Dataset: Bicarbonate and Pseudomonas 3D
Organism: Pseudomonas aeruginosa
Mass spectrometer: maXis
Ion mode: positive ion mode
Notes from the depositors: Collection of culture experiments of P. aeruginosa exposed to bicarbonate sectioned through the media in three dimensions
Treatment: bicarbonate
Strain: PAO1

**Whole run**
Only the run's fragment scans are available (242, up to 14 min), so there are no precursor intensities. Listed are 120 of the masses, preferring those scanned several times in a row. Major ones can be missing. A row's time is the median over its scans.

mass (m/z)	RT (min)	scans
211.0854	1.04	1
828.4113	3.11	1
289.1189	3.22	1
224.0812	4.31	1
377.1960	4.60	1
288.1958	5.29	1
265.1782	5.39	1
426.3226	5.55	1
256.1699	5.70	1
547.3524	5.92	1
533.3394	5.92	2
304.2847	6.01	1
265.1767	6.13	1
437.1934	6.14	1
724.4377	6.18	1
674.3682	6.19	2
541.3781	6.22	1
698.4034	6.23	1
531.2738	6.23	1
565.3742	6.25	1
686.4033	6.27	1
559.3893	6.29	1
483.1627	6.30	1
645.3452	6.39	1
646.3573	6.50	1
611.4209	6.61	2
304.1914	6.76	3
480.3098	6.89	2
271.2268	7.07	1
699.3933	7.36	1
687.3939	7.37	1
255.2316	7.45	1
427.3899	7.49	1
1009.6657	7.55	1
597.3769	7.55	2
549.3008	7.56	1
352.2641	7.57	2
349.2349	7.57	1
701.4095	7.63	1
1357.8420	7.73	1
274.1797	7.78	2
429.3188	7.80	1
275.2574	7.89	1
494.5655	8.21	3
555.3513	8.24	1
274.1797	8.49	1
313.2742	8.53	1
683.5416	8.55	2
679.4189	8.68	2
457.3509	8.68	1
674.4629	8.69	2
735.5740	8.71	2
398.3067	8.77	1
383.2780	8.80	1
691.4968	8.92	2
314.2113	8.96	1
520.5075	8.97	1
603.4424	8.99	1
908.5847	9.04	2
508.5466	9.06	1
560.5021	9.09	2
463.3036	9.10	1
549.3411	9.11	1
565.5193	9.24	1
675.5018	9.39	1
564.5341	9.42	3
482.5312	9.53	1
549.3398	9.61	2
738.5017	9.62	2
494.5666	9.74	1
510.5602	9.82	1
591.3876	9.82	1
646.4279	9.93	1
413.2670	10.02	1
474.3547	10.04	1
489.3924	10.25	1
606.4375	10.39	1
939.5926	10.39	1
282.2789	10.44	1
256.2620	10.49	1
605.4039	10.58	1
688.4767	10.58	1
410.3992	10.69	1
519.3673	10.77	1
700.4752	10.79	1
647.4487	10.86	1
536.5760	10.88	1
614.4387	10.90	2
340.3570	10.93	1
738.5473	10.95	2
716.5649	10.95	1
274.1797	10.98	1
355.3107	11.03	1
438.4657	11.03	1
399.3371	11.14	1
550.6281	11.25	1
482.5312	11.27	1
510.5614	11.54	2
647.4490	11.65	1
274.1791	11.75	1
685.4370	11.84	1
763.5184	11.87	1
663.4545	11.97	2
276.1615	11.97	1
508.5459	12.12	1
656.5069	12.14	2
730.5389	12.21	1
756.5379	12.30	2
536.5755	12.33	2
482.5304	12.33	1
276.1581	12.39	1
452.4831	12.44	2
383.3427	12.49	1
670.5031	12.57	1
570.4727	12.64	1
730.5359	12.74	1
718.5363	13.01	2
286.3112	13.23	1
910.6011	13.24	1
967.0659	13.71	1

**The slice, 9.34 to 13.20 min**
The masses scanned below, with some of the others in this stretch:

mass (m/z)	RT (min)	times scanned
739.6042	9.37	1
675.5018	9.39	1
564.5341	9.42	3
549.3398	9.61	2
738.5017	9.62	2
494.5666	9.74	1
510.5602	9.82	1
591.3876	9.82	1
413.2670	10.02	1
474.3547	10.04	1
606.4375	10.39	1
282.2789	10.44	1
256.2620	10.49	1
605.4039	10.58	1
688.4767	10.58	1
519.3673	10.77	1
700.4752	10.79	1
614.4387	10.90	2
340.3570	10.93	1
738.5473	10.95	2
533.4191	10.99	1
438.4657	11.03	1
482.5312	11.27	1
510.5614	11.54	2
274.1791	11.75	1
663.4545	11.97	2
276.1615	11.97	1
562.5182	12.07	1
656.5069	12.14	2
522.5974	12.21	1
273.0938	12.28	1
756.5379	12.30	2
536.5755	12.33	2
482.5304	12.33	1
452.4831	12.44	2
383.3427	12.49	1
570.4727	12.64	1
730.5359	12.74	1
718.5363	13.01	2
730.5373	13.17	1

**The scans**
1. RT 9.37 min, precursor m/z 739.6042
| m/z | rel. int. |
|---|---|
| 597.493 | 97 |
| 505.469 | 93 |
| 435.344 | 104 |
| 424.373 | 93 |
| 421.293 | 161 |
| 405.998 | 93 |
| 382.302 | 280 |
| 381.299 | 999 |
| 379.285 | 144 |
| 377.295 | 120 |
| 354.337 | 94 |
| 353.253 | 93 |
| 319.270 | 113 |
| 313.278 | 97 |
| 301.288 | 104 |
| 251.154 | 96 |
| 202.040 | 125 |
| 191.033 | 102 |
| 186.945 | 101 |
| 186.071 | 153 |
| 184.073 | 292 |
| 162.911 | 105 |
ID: Best ion formula, uncertain: C42H84NaO8+. A better scan would help confirm this. Confidence 0.73.
Peak formulas, by exact mass:
- 353.253: C17H37O7+
- 379.285: C23H39O4+
- 435.344: C25H48NaO4+

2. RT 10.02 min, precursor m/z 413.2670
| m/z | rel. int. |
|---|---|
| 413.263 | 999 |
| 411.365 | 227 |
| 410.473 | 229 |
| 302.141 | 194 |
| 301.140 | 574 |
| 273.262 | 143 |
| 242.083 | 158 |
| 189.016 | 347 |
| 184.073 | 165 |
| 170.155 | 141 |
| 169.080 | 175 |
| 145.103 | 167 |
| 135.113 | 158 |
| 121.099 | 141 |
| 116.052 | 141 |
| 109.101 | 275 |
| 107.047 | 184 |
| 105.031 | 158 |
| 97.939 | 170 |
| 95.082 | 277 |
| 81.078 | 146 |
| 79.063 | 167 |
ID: Best ion formula, uncertain: C24H38NaO4+. Some main peaks are unassigned, so the spectrum may be mixed.

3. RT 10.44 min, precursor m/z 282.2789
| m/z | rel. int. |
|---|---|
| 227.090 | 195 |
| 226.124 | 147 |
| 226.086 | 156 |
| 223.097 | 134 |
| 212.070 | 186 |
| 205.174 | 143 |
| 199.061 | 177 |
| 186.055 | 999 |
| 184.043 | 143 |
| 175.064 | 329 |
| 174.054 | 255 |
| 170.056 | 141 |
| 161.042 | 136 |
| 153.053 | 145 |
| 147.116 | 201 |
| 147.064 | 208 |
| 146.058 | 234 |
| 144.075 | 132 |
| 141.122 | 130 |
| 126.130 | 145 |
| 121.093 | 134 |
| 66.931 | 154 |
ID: Best ion formula, uncertain: C18H36NO+. Some main peaks are unassigned, so the spectrum may be mixed.

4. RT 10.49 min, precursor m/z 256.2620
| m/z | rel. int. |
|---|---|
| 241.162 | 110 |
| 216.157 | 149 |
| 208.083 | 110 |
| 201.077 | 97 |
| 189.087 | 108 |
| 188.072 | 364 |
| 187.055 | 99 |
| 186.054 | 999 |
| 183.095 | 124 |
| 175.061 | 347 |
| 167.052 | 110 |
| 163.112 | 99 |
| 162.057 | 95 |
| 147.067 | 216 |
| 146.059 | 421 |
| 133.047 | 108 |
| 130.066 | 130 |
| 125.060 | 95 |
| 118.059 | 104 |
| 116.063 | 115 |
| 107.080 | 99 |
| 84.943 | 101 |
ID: No confident match or formula.

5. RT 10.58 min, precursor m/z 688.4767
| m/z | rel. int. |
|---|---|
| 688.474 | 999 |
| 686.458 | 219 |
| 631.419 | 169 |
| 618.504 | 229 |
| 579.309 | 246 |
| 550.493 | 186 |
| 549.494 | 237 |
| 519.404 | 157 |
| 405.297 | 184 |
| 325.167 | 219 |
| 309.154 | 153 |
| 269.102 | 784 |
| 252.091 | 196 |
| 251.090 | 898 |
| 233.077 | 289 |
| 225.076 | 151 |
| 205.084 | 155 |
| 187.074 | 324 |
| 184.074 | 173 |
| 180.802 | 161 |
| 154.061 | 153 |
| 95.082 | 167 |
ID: Unknown.

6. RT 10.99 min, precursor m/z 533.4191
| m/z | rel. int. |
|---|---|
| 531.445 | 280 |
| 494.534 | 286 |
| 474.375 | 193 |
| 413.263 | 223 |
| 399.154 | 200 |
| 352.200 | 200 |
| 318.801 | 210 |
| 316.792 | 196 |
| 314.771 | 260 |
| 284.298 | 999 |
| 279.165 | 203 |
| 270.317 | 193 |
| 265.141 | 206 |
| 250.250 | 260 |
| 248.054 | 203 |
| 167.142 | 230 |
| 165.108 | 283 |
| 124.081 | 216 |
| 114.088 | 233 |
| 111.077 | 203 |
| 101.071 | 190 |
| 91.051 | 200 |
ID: Fragments with one fitting formula: 101.071 C4H9N2O+.

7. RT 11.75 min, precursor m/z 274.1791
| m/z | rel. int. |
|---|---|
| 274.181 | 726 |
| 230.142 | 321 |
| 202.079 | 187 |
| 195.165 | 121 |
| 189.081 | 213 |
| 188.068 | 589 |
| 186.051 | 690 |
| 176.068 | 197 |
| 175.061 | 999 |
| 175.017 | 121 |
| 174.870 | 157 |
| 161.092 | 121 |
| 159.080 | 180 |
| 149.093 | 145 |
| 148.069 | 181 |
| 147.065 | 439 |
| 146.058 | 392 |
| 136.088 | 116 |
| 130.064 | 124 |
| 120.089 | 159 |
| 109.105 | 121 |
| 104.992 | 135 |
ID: Likely formula C17H23NO2 ([M+H]+, ion C17H24NO2+). Some main peaks are unassigned, so the spectrum may be mixed.

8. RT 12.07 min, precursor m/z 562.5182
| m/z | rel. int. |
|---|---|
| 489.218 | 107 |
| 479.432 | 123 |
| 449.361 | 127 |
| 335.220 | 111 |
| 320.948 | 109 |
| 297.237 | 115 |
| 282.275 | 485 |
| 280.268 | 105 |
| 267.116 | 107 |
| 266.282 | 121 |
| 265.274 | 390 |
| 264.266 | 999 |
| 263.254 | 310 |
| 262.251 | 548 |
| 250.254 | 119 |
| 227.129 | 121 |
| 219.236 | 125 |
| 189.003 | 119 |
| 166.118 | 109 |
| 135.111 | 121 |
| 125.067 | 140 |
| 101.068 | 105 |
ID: Likely the lipid Cer 36:3;O2 (C36H67NO3, [M+H]+). Some main peaks are unassigned, so the spectrum may be mixed.

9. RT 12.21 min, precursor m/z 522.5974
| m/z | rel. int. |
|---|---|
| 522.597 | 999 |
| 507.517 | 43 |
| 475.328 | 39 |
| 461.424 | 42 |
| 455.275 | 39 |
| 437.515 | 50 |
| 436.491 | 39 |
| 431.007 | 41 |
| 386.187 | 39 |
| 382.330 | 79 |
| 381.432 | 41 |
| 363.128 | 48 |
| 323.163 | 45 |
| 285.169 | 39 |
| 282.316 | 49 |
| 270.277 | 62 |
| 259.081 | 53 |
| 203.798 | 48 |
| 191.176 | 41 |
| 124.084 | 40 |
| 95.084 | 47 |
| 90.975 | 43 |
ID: Best ion formula, uncertain: C36H76N+.

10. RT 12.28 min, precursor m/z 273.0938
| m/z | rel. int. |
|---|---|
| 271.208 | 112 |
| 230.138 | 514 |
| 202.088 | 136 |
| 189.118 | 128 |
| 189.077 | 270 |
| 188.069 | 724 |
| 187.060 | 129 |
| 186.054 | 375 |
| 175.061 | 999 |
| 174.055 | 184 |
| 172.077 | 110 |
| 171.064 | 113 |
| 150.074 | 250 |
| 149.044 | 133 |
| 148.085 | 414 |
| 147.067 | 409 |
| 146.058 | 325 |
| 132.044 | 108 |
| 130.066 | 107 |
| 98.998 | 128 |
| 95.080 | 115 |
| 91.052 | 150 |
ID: No annotation.

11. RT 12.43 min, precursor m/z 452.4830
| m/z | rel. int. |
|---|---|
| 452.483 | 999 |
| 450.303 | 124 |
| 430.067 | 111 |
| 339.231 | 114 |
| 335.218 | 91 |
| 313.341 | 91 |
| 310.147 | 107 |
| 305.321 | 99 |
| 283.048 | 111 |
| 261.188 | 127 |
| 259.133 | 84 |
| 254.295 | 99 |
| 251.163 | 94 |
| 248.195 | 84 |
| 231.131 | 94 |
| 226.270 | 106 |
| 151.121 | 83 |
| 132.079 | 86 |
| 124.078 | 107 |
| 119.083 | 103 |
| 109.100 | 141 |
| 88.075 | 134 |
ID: Best ion formula, uncertain: C30H62NO+.

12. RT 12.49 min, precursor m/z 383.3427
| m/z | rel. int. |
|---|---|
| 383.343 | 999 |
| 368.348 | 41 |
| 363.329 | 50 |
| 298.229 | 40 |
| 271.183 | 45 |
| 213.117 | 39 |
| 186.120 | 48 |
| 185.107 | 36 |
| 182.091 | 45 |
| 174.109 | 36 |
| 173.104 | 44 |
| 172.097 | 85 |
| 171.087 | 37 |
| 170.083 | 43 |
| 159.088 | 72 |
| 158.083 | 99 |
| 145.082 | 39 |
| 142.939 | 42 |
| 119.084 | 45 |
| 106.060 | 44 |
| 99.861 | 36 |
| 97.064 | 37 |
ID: Best ion formula, uncertain: C26H43N2+.

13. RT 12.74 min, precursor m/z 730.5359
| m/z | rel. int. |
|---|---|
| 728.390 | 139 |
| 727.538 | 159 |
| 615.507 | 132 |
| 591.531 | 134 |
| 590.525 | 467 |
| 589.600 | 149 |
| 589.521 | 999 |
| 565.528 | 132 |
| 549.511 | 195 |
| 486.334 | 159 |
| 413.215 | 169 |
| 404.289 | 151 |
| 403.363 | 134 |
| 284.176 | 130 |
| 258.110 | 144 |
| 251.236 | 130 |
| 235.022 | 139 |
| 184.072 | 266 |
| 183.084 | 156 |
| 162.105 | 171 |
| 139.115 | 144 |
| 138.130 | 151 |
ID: Best ion formula, uncertain: C40H77NO8P+. Confidence 0.81.
Peak formulas, by exact mass:
- 184.072: C5H15NO4P+
- 251.236: C17H31O+
- 258.110: C8H21NO6P+
- 404.289: C21H43NO4P+
- 486.334: C26H49NO5P+
- 589.521: C38H69O4+
- 615.507: C36H72O5P+

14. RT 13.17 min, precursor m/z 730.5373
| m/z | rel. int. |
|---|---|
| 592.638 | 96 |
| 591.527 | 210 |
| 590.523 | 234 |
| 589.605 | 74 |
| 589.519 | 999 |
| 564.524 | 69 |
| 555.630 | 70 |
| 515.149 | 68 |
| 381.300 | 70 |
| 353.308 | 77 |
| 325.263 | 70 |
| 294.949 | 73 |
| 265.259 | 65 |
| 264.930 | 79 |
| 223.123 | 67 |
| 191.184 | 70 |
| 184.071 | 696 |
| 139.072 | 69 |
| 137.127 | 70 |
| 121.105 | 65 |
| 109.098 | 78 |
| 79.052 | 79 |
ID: Composition C40H77NO8P+; not identified further.

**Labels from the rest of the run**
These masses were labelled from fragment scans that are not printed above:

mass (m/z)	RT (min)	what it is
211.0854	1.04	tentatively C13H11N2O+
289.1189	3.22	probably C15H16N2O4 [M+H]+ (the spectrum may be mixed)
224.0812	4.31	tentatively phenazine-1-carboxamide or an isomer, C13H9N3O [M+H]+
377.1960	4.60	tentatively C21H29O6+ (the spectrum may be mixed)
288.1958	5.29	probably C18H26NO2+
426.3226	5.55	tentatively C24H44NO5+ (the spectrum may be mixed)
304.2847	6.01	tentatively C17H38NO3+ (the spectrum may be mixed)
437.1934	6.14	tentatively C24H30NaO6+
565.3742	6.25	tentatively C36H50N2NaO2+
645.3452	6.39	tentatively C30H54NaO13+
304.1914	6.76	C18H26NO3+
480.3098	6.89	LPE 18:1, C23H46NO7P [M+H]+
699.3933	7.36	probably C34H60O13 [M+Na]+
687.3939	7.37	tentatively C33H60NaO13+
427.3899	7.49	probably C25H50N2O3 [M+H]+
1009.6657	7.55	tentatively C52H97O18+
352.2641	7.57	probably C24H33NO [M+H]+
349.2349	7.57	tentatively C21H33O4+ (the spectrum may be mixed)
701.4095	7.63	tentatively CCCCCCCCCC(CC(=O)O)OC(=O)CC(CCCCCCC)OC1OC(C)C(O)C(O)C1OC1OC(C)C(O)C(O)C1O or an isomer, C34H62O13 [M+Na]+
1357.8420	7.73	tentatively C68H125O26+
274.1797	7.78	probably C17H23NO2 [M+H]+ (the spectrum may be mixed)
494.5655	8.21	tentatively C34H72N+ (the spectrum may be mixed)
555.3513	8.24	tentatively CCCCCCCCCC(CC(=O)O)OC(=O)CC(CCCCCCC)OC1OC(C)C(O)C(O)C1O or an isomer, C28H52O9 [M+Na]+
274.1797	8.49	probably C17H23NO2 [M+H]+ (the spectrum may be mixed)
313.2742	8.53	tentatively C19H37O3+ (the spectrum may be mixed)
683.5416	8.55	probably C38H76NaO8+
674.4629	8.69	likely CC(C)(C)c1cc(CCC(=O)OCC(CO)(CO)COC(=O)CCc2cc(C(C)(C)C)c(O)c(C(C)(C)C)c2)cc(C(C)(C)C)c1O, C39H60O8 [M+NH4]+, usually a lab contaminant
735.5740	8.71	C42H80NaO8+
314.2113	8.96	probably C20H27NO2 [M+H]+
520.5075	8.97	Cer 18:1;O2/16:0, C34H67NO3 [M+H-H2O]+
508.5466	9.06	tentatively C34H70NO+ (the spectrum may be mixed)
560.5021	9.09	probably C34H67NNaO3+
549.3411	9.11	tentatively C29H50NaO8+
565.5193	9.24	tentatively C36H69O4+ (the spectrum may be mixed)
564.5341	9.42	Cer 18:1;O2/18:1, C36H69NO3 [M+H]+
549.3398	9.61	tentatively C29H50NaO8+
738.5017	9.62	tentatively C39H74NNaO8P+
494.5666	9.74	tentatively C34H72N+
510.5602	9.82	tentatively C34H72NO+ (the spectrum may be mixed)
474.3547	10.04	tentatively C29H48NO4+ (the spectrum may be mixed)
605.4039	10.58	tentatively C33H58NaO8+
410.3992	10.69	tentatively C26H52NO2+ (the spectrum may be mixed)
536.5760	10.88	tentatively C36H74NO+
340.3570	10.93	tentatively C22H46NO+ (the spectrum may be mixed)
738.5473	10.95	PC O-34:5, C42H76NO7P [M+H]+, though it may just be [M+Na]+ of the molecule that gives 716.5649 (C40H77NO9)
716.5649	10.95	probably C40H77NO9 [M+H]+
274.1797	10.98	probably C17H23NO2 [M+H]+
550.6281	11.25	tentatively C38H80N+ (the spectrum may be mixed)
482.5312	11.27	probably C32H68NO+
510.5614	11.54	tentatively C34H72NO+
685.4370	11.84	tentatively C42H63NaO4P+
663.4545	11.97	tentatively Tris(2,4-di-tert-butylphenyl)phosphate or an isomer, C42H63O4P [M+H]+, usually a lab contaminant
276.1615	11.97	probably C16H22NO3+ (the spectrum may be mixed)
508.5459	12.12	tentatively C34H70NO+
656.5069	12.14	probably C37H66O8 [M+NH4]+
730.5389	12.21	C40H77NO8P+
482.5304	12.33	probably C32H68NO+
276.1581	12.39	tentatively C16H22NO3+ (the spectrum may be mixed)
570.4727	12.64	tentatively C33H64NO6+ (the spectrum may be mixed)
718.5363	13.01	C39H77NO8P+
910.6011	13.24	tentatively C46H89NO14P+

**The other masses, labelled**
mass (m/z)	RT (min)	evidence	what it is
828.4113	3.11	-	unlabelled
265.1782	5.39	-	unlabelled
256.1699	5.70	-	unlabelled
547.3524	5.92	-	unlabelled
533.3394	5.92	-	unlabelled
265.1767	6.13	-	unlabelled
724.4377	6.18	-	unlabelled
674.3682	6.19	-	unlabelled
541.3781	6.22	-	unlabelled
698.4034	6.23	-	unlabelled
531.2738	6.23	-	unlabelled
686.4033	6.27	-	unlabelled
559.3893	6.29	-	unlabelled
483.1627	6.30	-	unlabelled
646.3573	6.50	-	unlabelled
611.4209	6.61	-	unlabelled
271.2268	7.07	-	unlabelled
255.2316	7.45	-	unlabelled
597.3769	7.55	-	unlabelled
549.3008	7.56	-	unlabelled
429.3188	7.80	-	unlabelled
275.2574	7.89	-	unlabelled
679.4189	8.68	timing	probably [M+Na]+ of the molecule that gives 674.4629 (C39H60O8), usually a lab contaminant
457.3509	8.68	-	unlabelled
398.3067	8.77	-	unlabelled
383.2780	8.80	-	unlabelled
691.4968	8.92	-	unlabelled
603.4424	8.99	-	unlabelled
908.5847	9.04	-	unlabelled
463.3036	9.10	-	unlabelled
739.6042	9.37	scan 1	tentatively C42H84NaO8+
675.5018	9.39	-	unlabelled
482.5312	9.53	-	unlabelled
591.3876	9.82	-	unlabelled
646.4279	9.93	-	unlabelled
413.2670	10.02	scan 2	tentatively C24H38NaO4+ (the spectrum may be mixed)
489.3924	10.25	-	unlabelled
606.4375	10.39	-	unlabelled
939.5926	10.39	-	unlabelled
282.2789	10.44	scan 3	tentatively C18H36NO+ (the spectrum may be mixed)
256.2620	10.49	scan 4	unlabelled
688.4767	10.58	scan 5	unlabelled
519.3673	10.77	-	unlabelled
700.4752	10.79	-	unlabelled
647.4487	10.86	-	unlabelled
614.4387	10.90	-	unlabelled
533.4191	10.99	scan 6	unlabelled
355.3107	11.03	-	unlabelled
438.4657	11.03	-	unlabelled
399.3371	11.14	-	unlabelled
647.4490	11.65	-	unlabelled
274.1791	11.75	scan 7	probably C17H23NO2 [M+H]+ (the spectrum may be mixed)
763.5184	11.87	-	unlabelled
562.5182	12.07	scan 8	likely Cer 36:3;O2, C36H67NO3 [M+H]+ (the spectrum may be mixed)
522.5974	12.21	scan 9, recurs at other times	tentatively C36H76N+ (perhaps background, or a peak's tail)
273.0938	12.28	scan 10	unlabelled
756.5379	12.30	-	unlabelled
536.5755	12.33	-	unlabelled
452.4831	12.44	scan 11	tentatively C30H62NO+
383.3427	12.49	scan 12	tentatively C26H43N2+
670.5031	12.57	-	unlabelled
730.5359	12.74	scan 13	tentatively C40H77NO8P+
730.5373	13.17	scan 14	probably C40H77NO8P+
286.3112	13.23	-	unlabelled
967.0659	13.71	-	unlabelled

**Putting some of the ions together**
- At 8.69 min, 2 masses probably come from one molecule, likely CC(C)(C)c1cc(CCC(=O)OCC(CO)(CO)COC(=O)CCc2cc(C(C)(C)C)c(O)c(C(C)(C)C)c2)cc(C(C)(C)C)c1O (C39H60O8), usually a lab contaminant: 674.4629 [M+NH4]+ and 679.4189 [M+Na]+.